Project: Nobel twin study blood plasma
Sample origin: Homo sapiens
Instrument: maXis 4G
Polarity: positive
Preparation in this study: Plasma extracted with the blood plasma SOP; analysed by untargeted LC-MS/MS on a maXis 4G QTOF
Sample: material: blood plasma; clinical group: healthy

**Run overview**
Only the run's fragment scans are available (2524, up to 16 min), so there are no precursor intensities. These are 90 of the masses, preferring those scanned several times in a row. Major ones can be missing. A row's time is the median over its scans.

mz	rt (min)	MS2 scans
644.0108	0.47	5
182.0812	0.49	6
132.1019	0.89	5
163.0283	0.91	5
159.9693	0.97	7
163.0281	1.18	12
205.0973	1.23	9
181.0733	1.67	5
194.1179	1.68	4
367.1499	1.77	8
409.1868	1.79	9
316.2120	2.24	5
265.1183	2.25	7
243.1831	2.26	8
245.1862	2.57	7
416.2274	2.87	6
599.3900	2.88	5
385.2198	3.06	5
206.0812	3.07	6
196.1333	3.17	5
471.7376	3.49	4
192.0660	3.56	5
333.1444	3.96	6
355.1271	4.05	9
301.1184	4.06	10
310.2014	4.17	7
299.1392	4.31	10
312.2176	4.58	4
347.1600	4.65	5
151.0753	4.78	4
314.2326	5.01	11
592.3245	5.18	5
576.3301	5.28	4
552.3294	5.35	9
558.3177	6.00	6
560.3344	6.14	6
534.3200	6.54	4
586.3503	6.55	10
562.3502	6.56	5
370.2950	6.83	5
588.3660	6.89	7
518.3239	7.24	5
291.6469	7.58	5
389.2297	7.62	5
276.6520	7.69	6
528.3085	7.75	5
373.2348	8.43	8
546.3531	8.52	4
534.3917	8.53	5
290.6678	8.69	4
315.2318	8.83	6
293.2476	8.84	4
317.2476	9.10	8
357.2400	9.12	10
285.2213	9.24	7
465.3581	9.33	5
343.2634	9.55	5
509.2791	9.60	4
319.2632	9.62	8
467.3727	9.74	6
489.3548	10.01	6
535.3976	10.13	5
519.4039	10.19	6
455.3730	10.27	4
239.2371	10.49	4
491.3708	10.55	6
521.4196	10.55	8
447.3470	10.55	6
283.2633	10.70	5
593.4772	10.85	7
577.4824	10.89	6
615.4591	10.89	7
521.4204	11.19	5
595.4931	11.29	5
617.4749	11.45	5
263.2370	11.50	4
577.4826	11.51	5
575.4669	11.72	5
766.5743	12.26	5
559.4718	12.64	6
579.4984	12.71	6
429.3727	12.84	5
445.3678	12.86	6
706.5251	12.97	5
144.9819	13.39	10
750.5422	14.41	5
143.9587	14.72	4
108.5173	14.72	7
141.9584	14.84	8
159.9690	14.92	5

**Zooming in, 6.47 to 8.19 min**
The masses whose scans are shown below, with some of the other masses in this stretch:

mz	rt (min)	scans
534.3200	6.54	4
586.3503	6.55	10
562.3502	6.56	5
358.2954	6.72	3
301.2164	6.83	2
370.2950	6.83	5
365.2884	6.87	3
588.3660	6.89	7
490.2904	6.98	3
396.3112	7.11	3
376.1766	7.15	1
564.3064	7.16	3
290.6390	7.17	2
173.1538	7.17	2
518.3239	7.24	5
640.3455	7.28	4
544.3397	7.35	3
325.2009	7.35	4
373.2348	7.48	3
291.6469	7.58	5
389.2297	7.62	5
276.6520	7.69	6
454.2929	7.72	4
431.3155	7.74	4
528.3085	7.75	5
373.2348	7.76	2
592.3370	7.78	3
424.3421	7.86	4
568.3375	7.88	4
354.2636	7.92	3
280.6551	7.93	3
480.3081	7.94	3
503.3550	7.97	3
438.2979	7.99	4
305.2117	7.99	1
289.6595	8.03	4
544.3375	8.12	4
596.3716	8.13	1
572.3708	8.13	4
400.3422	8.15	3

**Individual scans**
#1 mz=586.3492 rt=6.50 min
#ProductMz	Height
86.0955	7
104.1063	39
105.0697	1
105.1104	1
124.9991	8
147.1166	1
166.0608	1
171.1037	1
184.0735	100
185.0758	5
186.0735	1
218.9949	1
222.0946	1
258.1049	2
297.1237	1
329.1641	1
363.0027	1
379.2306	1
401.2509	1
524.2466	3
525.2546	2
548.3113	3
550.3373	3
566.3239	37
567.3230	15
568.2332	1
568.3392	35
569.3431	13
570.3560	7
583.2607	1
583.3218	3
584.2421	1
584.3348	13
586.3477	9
Likely formula C30H52NO8P ([M+H]+, ion C30H53NO8P+). Likely class: Glycerophospholipids.
Assigned peaks:
- 86.0955 = C5H12N+
- 104.1063 = C5H14NO+
- 124.9991 = C2H6O4P+
- 184.0735 = C5H15NO4P+
- 568.3392 = C30H51NO7P+ (loss of H2O)
- 586.3477 = C30H53NO8P+ (precursor)

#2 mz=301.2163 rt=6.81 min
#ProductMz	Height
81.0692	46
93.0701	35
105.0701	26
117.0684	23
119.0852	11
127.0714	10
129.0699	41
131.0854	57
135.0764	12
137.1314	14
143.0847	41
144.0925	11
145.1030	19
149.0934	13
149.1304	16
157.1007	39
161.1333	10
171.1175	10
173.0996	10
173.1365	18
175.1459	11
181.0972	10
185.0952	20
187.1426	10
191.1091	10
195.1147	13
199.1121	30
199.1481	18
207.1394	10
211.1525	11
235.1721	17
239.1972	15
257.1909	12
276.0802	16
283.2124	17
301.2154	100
Ion formula C20H29O2+; adduct and structure open.
Assigned peaks:
- 81.0692 = C6H9+
- 93.0701 = C7H9+
- 105.0701 = C8H9+
- 119.0852 = C9H11+
- 129.0699 = C10H9+
- 131.0854 = C10H11+
- 137.1314 = C10H17+
- 143.0847 = C11H11+
- 144.0925 = C11H12+•
- 157.1007 = C12H13+
- 171.1175 = C13H15+
- 185.0952 = C13H13O+
- 199.1121 = C14H15O+
- 199.1481 = C15H19+
- 301.2154 = C20H29O2+ (precursor)

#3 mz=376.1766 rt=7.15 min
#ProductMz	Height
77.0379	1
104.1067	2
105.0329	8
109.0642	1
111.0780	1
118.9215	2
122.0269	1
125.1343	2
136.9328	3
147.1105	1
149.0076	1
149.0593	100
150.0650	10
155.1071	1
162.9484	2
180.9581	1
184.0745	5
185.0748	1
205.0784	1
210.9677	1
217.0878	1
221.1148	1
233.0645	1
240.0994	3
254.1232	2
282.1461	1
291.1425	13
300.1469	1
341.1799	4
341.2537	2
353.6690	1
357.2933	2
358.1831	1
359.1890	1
Tentative composition C20H26NO6+. A better scan would help confirm this.
Assigned peaks:
- 105.0329 = C7H5O+
- 149.0593 = C9H9O2+
Ranked candidates for C20H22O6 [M+NH4]+:
- Triethylene glycol dibenzoate, O=C(OCCOCCOCCOC(=O)c1ccccc1)c1ccccc1, p=0.44
- not listed, p=0.56

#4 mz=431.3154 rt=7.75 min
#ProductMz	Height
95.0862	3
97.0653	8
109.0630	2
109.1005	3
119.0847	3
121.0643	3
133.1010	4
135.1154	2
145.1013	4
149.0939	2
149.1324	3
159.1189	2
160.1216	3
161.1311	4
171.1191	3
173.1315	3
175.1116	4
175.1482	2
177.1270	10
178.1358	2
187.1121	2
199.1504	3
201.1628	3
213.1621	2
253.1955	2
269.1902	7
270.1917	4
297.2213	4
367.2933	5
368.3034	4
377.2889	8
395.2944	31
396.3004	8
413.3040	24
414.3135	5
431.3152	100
Level 3: C27H42O4 | [M+H]+ | CC(CCCC(C)C1CCC2C3C(O)CC4=CC(=O)CCC4(C)C3CCC12C)C(=O)O or isomer. Compound class: Steroids and steroid derivatives.
Assigned peaks:
- 95.0862 = C7H11+
- 97.0653 = C6H9O+
- 109.1005 = C8H13+
- 119.0847 = C9H11+
- 133.1010 = C10H13+
- 145.1013 = C11H13+
- 173.1315 = C13H17+
- 175.1116 = C12H15O+
- 177.1270 = C12H17O+
- 201.1628 = C15H21+
- 253.1955 = C19H25+
- 269.1902 = C19H25O+
- 297.2213 = C21H29O+
- 395.2944 = C27H39O2+ (loss of 2 H2O)
- 413.3040 = C27H41O3+ (loss of H2O)
- 414.3135 = C27H42O3+•
- 431.3152 = C27H43O4+ (precursor)

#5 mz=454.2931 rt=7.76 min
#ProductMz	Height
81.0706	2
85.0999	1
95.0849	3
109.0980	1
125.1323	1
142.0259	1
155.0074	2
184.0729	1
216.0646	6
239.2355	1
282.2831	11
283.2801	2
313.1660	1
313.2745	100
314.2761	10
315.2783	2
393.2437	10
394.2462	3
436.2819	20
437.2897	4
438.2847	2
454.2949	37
lysophosphatidylethanolamine; LPE 16:0; C21H44NO7P; [M+H]+. The spectrum gives chain length, not branching or attachment site.
Assigned peaks:
- 313.2745 = C19H37O3+
- 436.2819 = C21H43NO6P+ (loss of H2O)
- 454.2949 = C21H45NO7P+ (precursor)

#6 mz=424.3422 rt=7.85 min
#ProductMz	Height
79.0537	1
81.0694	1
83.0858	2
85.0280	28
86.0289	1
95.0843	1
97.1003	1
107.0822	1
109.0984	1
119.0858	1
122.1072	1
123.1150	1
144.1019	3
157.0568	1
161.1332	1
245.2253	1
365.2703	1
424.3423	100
Ion formula C25H46NO4+; adduct and structure open. Likely class: Fatty Acyls.
Assigned peaks:
- 83.0858 = C6H11+
- 85.0280 = C4H5O2+
- 97.1003 = C7H13+
- 144.1019 = C7H14NO2+
- 424.3423 = C25H46NO4+ (precursor)

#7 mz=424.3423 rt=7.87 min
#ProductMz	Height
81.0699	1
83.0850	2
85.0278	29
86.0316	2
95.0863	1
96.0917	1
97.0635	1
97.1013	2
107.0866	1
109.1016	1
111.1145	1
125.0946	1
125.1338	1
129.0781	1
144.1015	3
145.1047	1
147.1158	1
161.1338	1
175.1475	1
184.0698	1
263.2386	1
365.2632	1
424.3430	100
Ion formula C25H46NO4+; adduct and structure open. Likely class: Fatty Acyls.
Assigned peaks:
- 83.0850 = C6H11+
- 85.0278 = C4H5O2+
- 97.1013 = C7H13+
- 144.1015 = C7H14NO2+
- 424.3430 = C25H46NO4+ (precursor)

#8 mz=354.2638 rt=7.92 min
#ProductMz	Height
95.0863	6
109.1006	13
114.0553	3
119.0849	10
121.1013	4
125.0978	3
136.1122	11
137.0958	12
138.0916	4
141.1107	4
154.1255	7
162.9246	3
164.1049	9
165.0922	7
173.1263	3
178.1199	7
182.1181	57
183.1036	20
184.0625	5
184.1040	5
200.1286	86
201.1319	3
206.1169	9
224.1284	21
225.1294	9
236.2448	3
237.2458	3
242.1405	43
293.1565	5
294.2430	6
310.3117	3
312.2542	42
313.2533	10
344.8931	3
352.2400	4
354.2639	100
Ion formula C20H36NO4+; adduct and structure open.
Assigned peaks:
- 95.0863 = C7H11+
- 109.1006 = C8H13+
- 119.0849 = C9H11+
- 121.1013 = C9H13+
- 136.1122 = C9H14N+
- 137.0958 = C9H13O+
- 138.0916 = C8H12NO+
- 182.1181 = C10H16NO2+
- 183.1036 = C13H13N+•
- 200.1286 = C10H18NO3+
- 224.1284 = C12H18NO3+
- 294.2430 = C18H32NO2+ (loss of C2H4O2)
- 354.2639 = C20H36NO4+ (precursor)

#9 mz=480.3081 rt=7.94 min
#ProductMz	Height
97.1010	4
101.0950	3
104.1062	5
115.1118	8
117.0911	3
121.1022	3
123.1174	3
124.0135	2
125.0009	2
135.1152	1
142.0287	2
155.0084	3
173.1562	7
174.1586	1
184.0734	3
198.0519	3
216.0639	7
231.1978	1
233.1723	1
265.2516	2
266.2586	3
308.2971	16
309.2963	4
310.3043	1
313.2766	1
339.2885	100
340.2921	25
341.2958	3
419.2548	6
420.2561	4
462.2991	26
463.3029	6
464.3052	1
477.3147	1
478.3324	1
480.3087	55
[M+H]+ of LPE 18:1, C23H46NO7P (rule-based lipid annotation). The chain is known only by its carbons and double bonds.
Assigned peaks:
- 115.1118 = C7H15O+
- 216.0639 = C5H15NO6P+
- 339.2885 = C21H39O3+
- 419.2548 = C21H40O6P+ (loss of C2H7NO)
- 480.3087 = C23H47NO7P+ (precursor)

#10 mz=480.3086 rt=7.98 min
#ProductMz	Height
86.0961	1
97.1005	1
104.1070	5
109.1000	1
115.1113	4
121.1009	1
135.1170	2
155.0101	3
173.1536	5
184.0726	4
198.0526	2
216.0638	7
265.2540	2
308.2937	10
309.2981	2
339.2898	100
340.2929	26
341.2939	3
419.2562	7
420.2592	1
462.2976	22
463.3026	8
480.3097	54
lysophosphatidylethanolamine; LPE 18:1; C23H46NO7P; [M+H]+.
Assigned peaks:
- 115.1113 = C7H15O+
- 173.1536 = C10H21O2+
- 216.0638 = C5H15NO6P+
- 308.2937 = C20H38NO+
- 339.2898 = C21H39O3+
- 419.2562 = C21H40O6P+ (loss of C2H7NO)
- 462.2976 = C23H45NO6P+ (loss of H2O)
- 480.3097 = C23H47NO7P+ (precursor)

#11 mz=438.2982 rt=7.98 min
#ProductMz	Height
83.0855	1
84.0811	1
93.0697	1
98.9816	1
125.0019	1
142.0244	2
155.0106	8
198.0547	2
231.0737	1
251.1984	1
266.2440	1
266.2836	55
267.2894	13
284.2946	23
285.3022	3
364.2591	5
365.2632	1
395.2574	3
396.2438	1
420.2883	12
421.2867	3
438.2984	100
Level 3: C21H44NO6P | [M+H]+ | LPE O-16:1 or isomer. Double-bond position and branching are not determined. Class: ether lysophosphatidylethanolamine.
Assigned peaks:
- 83.0855 = C6H11+
- 84.0811 = C5H10N+
- 155.0106 = C3H8O5P+
- 266.2836 = C18H36N+
- 284.2946 = C18H38NO+
- 420.2883 = C21H43NO5P+ (loss of H2O)
- 438.2984 = C21H45NO6P+ (precursor)

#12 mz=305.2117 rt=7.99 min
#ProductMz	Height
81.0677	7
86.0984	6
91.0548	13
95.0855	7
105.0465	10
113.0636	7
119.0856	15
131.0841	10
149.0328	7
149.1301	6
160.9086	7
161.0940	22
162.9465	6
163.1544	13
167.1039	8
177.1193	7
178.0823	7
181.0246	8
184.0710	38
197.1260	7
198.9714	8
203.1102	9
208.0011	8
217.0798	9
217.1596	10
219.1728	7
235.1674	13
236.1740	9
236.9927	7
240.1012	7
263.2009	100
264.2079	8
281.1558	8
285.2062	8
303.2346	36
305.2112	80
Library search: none. No confident formula. Precursor loses C2H2O to 263.2009. Small ions: 119.0856 C9H11+, 95.0855 C7H11+.

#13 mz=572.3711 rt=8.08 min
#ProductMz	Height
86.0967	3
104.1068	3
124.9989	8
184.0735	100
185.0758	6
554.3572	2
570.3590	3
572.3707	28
Lipid: LPC 22:4 (C30H54NO7P, [M+H]+). The chain is known only by its carbons and double bonds.
Assigned peaks:
- 124.9989 = C2H6O4P+
- 184.0735 = C5H15NO4P+
- 572.3707 = C30H55NO7P+ (precursor)

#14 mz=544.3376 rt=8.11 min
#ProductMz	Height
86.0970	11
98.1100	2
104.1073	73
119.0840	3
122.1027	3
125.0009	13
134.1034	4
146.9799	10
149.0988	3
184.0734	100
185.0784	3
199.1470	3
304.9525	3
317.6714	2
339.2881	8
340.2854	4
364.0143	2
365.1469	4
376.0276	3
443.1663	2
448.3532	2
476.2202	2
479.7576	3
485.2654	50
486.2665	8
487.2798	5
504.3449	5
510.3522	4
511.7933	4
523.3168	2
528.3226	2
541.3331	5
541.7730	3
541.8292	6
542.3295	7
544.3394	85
Ion formula C26H52NNaO7P+; adduct and structure open. Likely class: Glycerophospholipids.
Assigned peaks:
- 86.0970 = C5H12N+
- 104.1073 = C5H14NO+
- 339.2881 = C21H39O3+
- 340.2854 = C20H38NO3+
- 487.2798 = C23H45NaO7P+ (loss of C3H7N)
- 504.3449 = C26H51NO6P+ (loss of HNaO)
- 544.3394 = C26H52NNaO7P+ (precursor)

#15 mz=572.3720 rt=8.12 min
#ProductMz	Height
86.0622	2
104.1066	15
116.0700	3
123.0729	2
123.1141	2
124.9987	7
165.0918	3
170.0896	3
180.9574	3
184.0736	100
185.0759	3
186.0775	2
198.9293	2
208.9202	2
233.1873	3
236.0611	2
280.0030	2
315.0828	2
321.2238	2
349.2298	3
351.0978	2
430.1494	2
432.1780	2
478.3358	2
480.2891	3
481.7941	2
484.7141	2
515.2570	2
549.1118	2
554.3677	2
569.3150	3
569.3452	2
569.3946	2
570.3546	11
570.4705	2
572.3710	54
lysophosphatidylcholine; LPC 22:4; C30H54NO7P; [M+H]+. The chain is known only by its carbons and double bonds.
Assigned peaks:
- 104.1066 = C5H14NO+
- 184.0736 = C5H15NO4P+
- 572.3710 = C30H55NO7P+ (precursor)

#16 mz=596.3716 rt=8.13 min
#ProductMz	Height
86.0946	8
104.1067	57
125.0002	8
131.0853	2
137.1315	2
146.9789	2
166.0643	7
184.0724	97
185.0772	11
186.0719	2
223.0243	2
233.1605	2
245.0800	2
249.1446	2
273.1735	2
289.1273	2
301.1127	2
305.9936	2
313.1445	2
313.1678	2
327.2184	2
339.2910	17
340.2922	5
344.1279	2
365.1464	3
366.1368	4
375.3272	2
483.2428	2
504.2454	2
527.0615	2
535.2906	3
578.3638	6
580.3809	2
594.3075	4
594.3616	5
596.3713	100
[M+H]+ of LPC 24:6, C32H54NO7P.
Assigned peaks:
- 104.1067 = C5H14NO+
- 125.0002 = C2H6O4P+
- 166.0643 = C12H8N+
- 184.0724 = C5H15NO4P+
- 339.2910 = C24H37N+•
- 596.3713 = C32H55NO7P+ (precursor)

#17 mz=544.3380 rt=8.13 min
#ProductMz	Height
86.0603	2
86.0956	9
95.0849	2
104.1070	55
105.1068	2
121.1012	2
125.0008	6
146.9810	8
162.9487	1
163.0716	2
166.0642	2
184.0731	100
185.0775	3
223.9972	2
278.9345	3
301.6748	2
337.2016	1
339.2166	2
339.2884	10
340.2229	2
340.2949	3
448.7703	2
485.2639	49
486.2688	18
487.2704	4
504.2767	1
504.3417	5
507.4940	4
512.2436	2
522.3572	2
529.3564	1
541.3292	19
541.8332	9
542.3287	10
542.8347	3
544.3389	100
Ion formula C26H52NNaO7P+; adduct and structure open. Likely class: Glycerophospholipids.
Assigned peaks:
- 86.0956 = C5H12N+
- 104.1070 = C5H14NO+
- 146.9810 = C2H5NaO4P+
- 339.2884 = C21H39O3+
- 485.2639 = C23H43NaO7P+ (loss of C3H9N)
- 544.3389 = C26H52NNaO7P+ (precursor)

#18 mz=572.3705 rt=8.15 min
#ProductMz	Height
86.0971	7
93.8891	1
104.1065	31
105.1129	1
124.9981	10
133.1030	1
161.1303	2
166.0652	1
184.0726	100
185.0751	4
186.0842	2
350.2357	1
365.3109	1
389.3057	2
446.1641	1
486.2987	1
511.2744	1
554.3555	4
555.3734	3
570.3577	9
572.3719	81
lysophosphatidylcholine; LPC 22:4; C30H54NO7P; [M+H]+. Double-bond position and branching are not determined.
Assigned peaks:
- 86.0971 = C5H12N+
- 104.1065 = C5H14NO+
- 184.0726 = C5H15NO4P+
- 572.3719 = C30H55NO7P+ (precursor)

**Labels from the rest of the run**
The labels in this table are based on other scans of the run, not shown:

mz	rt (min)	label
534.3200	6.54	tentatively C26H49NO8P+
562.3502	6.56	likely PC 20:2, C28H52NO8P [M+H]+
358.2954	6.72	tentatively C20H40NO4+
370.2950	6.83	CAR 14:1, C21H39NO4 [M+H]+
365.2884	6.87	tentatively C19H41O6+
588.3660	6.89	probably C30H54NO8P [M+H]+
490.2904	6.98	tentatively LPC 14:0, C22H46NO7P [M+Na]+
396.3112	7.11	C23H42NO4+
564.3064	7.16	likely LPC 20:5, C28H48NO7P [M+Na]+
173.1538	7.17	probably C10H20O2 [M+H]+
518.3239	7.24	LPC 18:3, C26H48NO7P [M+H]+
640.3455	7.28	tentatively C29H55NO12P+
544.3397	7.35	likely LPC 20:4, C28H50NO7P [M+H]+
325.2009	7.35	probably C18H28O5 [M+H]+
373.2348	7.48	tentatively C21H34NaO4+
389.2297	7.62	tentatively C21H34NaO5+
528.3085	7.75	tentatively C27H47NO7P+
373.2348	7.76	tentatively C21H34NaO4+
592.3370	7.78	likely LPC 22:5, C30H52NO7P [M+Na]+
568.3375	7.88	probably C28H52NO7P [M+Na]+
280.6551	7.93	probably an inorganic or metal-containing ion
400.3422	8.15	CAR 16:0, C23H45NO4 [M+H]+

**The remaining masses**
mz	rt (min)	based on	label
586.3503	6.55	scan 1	probably C30H52NO8P [M+H]+
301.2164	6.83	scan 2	C20H29O2+
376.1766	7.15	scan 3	tentatively C20H26NO6+
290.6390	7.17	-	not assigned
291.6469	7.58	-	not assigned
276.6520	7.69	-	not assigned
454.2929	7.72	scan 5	LPE 16:0, C21H44NO7P [M+H]+
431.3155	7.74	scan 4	tentatively CC(CCCC(C)C1CCC2C3C(O)CC4=CC(=O)CCC4(C)C3CCC12C)C(=O)O or an isomer, C27H42O4 [M+H]+
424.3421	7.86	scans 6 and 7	C25H46NO4+
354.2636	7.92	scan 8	C20H36NO4+
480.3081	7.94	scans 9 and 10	LPE 18:1, C23H46NO7P [M+H]+
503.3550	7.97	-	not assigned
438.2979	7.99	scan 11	tentatively LPE O-16:1 or an isomer, C21H44NO6P [M+H]+
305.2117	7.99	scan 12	not assigned
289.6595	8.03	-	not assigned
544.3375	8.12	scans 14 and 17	C26H52NNaO7P+
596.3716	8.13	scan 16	LPC 24:6, C32H54NO7P [M+H]+
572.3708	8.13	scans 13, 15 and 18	LPC 22:4, C30H54NO7P [M+H]+